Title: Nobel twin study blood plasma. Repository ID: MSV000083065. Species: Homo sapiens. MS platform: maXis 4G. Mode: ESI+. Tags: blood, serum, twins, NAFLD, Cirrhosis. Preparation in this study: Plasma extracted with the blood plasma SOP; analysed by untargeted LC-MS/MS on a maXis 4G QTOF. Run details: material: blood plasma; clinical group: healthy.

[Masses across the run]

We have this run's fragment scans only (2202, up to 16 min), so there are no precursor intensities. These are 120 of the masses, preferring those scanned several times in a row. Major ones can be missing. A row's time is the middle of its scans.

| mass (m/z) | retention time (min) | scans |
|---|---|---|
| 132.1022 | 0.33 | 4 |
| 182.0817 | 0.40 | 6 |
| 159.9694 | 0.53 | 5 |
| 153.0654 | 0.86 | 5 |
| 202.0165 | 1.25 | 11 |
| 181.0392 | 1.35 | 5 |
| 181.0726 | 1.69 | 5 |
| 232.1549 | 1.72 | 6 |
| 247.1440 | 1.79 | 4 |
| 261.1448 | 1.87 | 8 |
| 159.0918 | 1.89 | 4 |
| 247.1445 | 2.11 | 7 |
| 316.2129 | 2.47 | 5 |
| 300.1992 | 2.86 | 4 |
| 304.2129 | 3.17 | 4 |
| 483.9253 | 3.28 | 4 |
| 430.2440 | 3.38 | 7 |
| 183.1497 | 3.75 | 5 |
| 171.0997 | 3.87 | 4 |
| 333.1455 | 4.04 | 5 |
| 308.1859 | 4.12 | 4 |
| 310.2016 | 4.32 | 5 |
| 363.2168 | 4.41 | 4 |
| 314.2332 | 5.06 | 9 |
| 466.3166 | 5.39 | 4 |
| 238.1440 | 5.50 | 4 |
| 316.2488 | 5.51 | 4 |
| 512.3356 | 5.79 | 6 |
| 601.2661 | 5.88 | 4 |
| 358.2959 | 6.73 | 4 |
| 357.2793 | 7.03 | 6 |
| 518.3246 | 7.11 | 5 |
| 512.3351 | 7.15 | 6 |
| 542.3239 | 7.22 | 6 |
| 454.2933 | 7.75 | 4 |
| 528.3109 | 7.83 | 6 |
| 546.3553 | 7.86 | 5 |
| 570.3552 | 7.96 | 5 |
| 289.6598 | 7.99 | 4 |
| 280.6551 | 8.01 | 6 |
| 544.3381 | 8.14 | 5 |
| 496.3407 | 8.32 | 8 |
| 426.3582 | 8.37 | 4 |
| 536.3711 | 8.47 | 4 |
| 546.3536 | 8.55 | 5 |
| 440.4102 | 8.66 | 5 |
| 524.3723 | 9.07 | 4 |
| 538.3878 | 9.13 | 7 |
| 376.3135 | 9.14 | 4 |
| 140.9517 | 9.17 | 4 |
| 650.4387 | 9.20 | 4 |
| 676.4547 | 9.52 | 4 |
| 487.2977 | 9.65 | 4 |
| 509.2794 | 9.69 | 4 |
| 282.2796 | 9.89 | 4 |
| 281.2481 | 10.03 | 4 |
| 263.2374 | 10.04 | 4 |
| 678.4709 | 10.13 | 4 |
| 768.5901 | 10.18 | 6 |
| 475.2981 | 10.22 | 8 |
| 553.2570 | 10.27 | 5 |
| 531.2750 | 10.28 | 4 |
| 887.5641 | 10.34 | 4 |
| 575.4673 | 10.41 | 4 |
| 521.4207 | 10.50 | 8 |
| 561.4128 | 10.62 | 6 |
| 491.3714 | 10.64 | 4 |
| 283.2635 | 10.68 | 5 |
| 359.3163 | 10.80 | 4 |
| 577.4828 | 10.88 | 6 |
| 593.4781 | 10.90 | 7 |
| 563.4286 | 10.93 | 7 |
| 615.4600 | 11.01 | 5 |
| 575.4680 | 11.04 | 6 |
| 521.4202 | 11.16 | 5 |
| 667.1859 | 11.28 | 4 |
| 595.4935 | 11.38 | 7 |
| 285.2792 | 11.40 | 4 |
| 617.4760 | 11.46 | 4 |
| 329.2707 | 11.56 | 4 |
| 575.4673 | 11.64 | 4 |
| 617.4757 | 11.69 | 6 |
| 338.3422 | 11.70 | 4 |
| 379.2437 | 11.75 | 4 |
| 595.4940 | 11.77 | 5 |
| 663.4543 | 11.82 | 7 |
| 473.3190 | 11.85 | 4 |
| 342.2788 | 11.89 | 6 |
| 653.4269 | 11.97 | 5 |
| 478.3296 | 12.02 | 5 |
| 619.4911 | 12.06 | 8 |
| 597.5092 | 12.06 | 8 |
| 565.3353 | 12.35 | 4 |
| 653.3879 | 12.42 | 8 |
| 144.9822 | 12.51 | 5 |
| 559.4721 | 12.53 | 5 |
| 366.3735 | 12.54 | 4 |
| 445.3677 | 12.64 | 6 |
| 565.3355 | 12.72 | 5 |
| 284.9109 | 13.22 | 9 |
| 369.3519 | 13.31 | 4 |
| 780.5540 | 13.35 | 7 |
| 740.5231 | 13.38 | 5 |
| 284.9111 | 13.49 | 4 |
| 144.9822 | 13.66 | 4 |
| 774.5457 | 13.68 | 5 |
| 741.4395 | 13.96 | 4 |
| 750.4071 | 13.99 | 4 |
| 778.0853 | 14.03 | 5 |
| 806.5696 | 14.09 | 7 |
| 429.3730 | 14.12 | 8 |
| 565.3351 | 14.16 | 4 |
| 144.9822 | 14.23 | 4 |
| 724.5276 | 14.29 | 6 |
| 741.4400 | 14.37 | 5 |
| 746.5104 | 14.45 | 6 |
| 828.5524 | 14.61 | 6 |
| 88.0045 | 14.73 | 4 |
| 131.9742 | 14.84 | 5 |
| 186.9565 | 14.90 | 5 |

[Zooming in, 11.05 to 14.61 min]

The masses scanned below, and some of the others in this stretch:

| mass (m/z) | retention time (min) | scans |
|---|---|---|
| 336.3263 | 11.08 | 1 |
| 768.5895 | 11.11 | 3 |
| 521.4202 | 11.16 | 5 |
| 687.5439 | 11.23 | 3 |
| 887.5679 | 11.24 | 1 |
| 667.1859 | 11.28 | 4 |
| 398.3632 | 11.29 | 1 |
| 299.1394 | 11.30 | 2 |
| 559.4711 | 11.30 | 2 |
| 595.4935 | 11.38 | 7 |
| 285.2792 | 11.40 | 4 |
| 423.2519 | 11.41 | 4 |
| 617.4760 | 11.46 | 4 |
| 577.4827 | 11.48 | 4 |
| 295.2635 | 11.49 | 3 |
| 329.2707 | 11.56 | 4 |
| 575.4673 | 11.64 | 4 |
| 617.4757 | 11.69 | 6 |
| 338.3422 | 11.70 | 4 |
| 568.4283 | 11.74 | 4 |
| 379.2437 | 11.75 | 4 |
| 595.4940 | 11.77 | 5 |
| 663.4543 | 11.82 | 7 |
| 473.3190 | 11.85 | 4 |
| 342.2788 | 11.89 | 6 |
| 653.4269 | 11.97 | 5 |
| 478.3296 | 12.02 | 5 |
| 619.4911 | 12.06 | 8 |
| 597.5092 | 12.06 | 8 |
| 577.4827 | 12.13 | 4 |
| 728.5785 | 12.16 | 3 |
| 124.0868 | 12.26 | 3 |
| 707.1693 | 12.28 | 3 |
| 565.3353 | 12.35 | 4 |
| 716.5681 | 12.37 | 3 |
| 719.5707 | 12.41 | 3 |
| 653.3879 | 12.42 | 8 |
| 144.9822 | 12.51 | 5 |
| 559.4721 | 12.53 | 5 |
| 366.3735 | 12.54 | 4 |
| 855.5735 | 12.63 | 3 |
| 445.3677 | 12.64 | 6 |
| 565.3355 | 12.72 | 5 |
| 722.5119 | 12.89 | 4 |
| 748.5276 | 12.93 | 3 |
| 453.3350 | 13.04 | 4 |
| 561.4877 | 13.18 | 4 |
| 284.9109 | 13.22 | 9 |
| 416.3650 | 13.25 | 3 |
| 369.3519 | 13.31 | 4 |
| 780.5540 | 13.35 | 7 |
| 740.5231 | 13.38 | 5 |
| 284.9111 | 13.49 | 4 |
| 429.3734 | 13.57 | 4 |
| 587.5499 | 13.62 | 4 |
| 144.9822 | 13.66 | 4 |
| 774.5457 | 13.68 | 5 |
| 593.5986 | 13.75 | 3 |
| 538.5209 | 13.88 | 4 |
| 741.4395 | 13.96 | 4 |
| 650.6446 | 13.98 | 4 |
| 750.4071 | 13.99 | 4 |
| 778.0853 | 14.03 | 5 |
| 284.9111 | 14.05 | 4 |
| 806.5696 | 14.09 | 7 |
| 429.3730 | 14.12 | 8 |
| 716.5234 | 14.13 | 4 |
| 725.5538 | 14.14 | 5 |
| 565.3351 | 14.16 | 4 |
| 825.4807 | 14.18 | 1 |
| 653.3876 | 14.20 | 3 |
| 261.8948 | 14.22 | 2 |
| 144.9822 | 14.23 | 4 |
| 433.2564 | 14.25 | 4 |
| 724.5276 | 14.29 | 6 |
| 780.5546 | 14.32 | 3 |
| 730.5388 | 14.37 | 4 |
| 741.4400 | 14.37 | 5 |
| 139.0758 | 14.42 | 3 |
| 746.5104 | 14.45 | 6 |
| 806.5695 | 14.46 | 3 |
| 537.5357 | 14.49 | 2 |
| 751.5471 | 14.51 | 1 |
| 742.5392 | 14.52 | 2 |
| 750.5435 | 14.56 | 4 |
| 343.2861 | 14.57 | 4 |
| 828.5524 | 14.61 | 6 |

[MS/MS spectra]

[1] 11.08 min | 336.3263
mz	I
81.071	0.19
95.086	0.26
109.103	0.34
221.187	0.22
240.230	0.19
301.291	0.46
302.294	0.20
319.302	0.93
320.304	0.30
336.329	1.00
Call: Not annotated.

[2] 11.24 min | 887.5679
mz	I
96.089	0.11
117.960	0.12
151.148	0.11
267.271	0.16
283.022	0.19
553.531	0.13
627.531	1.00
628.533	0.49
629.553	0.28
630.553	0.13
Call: Tentative composition C47H84O13P+. A better scan would help confirm this.

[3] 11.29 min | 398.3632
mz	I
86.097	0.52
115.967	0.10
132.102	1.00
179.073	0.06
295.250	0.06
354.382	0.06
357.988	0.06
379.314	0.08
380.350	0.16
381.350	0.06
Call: Ion C24H48NO3+, likely [M+H]+ of C24H47NO3; structure open. Estimated probability 0.83.
Candidates for C24H47NO3 [M+H]+, with the chance of each: 3-methyl-2-(octadecanoylamino)pentanoic acid, CCCCCCCCCCCCCCCCCC(=O)NC(C(=O)O)C(C)CC: 0.07; 4-methyl-2-(octadecanoylamino)pentanoic acid, CCCCCCCCCCCCCCCCCC(=O)NC(CC(C)C)C(=O)O: 0.04; not listed: 0.89
Assigned peaks: m/z 132.102 C6H14NO2+; m/z 86.097 C5H12N+

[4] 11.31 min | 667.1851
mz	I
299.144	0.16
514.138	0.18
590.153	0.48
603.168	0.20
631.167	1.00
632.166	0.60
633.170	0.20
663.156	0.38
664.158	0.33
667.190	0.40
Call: Tentative composition C28H36NaO17+. A better scan would help confirm this.

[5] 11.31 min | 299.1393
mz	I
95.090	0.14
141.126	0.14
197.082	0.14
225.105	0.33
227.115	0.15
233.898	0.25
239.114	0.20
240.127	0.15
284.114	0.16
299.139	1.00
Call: Tentative composition C17H19N2O3+. A better scan would help confirm this. Some main peaks are unassigned, so the spectrum may be mixed.

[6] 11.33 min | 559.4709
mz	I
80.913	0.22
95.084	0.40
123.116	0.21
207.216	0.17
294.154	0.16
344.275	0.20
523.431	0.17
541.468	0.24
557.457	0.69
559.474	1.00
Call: Ion formula C36H63O4+; adduct and structure open. A better scan would help confirm this.

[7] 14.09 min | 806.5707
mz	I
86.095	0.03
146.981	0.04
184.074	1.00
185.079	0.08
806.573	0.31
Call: Tentatively the lipid PC 38:6 (C46H80NO8P, [M+H]+). A better scan would help confirm this. Estimated probability 0.69.
Assigned peaks: m/z 806.573 C46H81NO8P+ (precursor); m/z 184.074 C5H15NO4P+

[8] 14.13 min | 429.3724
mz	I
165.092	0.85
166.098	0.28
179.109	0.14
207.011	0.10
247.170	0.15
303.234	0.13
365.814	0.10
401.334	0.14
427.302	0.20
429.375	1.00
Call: Tentative composition C29H49O2+.

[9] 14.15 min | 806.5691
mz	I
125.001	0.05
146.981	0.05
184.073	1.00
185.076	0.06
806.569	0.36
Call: Ion C46H81NO8P+, likely [M+H]+ of C46H80NO8P; structure open. Estimated probability 0.82. Likely class: Glycerophospholipids. A better scan would help confirm this.
Assigned peaks: m/z 806.569 C46H81NO8P+ (precursor); m/z 184.073 C5H15NO4P+

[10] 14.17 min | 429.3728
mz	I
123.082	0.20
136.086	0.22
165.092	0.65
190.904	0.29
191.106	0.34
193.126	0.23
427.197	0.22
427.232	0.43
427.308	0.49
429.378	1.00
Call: Fragments with one fitting formula: 165.092 C10H13O2+.

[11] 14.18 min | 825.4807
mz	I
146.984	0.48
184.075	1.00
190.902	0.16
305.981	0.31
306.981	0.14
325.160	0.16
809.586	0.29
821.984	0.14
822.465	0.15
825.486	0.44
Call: Unknown.

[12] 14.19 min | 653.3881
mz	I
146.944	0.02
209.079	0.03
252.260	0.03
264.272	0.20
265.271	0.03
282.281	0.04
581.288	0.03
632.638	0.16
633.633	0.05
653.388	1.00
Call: Unknown.

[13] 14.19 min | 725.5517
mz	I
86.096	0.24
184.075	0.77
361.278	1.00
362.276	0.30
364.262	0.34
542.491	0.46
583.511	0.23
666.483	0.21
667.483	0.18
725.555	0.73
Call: Fragments with one fitting formula: 86.096 C5H12N+.

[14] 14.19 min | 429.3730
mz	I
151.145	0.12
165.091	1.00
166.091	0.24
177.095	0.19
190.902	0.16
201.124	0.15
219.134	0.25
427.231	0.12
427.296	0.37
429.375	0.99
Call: Tentative composition C29H49O2+.

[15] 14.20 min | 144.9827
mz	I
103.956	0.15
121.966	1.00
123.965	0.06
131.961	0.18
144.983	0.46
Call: Reads as inorganic or metal-containing ion. A better scan would help confirm this. Estimated probability 0.62.

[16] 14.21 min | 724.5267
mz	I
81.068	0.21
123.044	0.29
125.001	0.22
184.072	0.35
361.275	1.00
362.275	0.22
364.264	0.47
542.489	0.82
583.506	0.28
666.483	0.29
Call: Ion formula C41H75NO7P+; adduct and structure open.

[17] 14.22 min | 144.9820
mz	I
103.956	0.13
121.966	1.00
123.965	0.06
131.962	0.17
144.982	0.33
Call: Reads as inorganic or metal-containing ion. Estimated probability 0.80.

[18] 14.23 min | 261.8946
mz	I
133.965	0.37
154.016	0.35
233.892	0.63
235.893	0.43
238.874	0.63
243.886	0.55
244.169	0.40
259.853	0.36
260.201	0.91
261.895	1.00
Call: Reads as inorganic or metal-containing ion. Estimated probability 0.65.

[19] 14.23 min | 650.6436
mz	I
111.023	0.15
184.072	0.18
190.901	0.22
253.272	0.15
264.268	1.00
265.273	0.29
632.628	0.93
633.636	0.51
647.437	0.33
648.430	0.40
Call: Tentative composition C42H84NO3+.

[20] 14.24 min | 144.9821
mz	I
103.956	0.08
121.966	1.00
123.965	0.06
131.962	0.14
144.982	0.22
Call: Reads as inorganic or metal-containing ion. Estimated probability 0.80.

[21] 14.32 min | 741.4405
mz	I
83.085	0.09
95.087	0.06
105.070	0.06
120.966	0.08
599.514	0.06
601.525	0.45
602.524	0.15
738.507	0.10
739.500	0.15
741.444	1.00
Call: Fragments with one fitting formula: 105.070 C8H9+, 83.085 C6H11+.

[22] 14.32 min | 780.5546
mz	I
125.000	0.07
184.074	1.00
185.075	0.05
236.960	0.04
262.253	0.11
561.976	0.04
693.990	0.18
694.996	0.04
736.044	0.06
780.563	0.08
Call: Ion C44H79NO8P+, likely [M+H]+ of C44H78NO8P; structure open. Estimated probability 0.91. Likely class: Glycerophospholipids. A better scan would help confirm this.
Assigned peaks: m/z 780.563 C44H79NO8P+ (precursor); m/z 262.253 C18H32N+; m/z 184.074 C5H15NO4P+; m/z 125.000 C2H6O4P+

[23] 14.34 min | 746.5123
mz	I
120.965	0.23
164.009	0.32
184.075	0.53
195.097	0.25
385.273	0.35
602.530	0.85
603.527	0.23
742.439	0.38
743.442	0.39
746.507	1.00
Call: Ion formula C41H74NNaO7P+; adduct and structure open. This ion alone may not settle the call.

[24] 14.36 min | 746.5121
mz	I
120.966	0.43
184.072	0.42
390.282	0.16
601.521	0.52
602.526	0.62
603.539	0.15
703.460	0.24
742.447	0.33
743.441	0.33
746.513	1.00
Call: Ion formula C41H74NNaO7P+; adduct and structure open. This ion alone may not settle the call.

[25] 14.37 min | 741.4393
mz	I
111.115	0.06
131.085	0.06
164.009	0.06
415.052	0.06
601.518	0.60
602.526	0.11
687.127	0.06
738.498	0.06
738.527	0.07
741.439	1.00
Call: Fragments with one fitting formula: 131.085 C10H11+.

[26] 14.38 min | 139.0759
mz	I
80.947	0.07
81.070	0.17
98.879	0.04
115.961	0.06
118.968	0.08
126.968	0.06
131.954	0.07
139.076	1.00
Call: Tentative composition C8H11O2+. A better scan would help confirm this.

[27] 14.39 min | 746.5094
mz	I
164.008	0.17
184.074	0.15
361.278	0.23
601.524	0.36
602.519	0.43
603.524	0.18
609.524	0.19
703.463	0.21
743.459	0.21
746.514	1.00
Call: Tentatively the lipid PE O-36:5 (C41H74NO7P, [M+Na]+).

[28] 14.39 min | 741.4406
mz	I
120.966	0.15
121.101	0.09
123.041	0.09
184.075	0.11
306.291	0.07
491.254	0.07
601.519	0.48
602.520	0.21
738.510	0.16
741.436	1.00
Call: Fragments with one fitting formula: 121.101 C9H13+.

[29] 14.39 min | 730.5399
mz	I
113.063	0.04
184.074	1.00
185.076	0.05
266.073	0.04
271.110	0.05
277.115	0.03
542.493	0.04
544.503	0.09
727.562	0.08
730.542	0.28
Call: Probably PC 32:2, C40H76NO8P, as [M+H]+. Estimated probability 0.78.
Assigned peaks: m/z 730.542 C40H77NO8P+ (precursor); m/z 271.110 C13H20O4P+; m/z 184.074 C5H15NO4P+

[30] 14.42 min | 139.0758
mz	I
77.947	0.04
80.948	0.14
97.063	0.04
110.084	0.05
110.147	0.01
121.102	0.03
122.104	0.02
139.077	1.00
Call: Tentative composition C8H11O2+. A better scan would help confirm this.

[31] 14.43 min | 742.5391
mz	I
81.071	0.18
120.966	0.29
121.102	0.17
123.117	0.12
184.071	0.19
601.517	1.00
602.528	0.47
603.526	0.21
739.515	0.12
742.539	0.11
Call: Ion formula C41H77NO8P+; adduct and structure open.

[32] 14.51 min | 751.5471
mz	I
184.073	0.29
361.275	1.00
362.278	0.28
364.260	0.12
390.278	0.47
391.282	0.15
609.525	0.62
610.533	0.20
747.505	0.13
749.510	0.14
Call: Ion formula C43H77NO7P+; adduct and structure open. Estimated probability 0.93. Likely class: Glycerophospholipids. What was isolated is the M+1 isotope of that ion.

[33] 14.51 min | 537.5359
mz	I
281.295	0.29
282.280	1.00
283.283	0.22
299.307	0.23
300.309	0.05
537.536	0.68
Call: Tentatively N-[2-(hexadecanoylamino)ethyl]hexadecanamide, CCCCCCCCCCCCCCCC(=O)NCCNC(=O)CCCCCCCCCCCCCCC or a related isomer (C34H68N2O2, [M+H]+). Estimated probability 0.68. Likely class: Fatty Acyls.
Assigned peaks: m/z 537.536 C34H69N2O2+ (precursor); m/z 299.307 C18H39N2O+; m/z 282.280 C18H36NO+; m/z 281.295 C18H37N2+

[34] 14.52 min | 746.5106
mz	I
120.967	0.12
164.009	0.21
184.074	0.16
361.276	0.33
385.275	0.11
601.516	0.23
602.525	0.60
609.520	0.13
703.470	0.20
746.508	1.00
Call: Unknown.

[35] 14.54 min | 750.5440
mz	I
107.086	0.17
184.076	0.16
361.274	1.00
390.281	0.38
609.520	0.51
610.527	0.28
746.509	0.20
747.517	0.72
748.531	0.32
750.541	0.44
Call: Ion formula C43H77NO7P+; adduct and structure open.

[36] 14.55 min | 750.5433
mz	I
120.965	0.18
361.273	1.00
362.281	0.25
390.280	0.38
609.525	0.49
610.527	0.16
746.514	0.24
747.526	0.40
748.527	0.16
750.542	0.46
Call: Ion formula C43H77NO7P+; adduct and structure open. Estimated probability 0.97. Likely class: Glycerophospholipids. A better scan would help confirm this.
Assigned peaks: m/z 750.542 C43H77NO7P+ (precursor); m/z 609.525 C41H69O3+ (C2H8NO4P lost); m/z 390.280 C27H36NO+; m/z 361.273 C23H37O3+

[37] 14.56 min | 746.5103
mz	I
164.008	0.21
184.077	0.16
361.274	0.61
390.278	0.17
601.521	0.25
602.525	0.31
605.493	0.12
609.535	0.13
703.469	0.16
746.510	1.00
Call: Tentative composition C43H73NO7P+. A better scan would help confirm this. Estimated probability 0.79.
Assigned peaks: m/z 746.510 C43H73NO7P+ (precursor); m/z 703.469 C41H68O7P+ (C2H5N lost); m/z 605.493 C41H65O3+ (C2H8NO4P lost); m/z 601.521 C39H69O4+ (C4H4NO3P lost); m/z 390.278 C20H41NO4P+; m/z 361.274 C23H37O3+

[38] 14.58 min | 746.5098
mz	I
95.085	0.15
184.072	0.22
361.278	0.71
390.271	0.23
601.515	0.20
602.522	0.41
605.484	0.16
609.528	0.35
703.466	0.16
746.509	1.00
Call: Tentative composition C43H73NO7P+. A better scan would help confirm this.

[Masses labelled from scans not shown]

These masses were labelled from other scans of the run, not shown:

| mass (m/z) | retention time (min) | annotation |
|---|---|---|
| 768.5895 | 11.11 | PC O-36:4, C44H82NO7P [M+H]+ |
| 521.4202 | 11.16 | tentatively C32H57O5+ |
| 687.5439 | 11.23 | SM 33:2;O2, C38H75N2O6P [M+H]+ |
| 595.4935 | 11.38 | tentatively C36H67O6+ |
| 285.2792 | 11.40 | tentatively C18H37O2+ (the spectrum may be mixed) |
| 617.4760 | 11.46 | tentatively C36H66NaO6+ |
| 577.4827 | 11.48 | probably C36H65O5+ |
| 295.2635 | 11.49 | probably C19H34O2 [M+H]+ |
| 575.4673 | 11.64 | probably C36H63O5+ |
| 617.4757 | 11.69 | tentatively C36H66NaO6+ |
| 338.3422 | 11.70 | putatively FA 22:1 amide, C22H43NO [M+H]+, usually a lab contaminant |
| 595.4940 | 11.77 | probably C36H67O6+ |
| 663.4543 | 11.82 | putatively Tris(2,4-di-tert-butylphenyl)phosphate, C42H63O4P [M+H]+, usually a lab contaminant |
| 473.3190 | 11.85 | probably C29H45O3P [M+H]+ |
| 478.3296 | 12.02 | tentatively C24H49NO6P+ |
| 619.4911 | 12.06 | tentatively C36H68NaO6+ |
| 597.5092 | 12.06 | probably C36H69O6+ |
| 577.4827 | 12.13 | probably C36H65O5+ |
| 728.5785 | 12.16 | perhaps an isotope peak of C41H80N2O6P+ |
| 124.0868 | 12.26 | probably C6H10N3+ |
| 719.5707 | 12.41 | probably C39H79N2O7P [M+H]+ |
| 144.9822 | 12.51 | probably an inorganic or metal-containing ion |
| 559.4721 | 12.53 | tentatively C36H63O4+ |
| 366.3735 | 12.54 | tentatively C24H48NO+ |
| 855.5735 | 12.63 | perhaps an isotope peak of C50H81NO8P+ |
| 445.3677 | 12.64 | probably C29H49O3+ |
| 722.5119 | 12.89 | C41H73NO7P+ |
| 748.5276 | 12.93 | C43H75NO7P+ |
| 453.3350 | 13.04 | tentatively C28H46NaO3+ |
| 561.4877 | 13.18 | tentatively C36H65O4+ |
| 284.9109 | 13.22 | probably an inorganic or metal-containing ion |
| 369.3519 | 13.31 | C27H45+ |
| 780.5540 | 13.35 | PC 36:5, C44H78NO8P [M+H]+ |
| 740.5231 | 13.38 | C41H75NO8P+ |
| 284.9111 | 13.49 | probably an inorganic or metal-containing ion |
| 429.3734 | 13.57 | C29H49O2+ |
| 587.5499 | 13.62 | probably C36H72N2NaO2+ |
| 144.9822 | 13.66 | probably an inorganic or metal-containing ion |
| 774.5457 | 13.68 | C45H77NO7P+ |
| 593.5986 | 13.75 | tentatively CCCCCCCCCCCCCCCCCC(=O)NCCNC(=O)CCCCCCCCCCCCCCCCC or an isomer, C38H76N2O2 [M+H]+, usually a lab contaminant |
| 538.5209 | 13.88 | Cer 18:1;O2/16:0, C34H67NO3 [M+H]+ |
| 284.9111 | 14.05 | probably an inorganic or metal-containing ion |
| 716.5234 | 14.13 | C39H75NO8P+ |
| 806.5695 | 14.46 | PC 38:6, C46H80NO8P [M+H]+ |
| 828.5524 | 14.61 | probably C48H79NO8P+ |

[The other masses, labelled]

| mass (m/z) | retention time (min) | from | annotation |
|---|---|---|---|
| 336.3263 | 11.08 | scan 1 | unknown |
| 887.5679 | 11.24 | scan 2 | tentatively C47H84O13P+ |
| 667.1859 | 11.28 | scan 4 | tentatively C28H36NaO17+ |
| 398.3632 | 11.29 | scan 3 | probably C24H47NO3 [M+H]+ |
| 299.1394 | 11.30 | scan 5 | tentatively C17H19N2O3+ (the spectrum may be mixed) |
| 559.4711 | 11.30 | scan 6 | probably C36H63O4+ |
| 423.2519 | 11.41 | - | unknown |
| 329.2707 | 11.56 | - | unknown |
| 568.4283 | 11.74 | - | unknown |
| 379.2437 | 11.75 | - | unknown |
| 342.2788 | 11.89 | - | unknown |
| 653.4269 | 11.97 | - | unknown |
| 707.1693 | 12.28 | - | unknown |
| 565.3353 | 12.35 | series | probably an ethoxylated polymer, in a series with steps of C2H4O |
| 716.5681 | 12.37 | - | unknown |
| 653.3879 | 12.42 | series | probably an ethoxylated polymer, in a series with steps of C2H4O |
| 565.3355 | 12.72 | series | probably an ethoxylated polymer, in a series with steps of C2H4O |
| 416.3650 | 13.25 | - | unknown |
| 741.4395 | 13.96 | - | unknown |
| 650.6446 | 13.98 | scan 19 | tentatively C42H84NO3+ |
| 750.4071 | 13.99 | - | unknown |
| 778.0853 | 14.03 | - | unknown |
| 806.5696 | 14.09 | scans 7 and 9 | tentatively PC 38:6, C46H80NO8P [M+H]+ |
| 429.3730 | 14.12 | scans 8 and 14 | tentatively C29H49O2+ |
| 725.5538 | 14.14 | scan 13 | unknown |
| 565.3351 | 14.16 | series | probably an ethoxylated polymer, in a series with steps of C2H4O |
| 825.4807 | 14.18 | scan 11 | unknown |
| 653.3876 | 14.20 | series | probably an ethoxylated polymer, in a series with steps of C2H4O |
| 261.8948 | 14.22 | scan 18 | probably an inorganic or metal-containing ion |
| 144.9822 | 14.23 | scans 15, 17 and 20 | probably an inorganic or metal-containing ion |
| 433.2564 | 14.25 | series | probably an ethoxylated polymer, in a series with steps of C2H4O |
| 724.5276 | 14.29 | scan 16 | probably C41H75NO7P+ |
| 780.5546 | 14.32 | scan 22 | probably C44H78NO8P [M+H]+ |
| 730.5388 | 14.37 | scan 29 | likely PC 32:2, C40H76NO8P [M+H]+ |
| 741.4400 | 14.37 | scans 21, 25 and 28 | unknown |
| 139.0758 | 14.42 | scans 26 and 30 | tentatively C8H11O2+ |
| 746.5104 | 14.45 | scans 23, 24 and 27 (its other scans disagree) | tentatively PE O-36:5, C41H74NO7P [M+Na]+ |
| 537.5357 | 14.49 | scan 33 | tentatively N-[2-(hexadecanoylamino)ethyl]hexadecanamide or an isomer, C34H68N2O2 [M+H]+, usually a lab contaminant |
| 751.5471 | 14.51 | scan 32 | perhaps an isotope peak of C43H77NO7P+ |
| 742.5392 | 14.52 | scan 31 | probably C41H77NO8P+ |
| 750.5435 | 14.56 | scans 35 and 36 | probably C43H77NO7P+ |
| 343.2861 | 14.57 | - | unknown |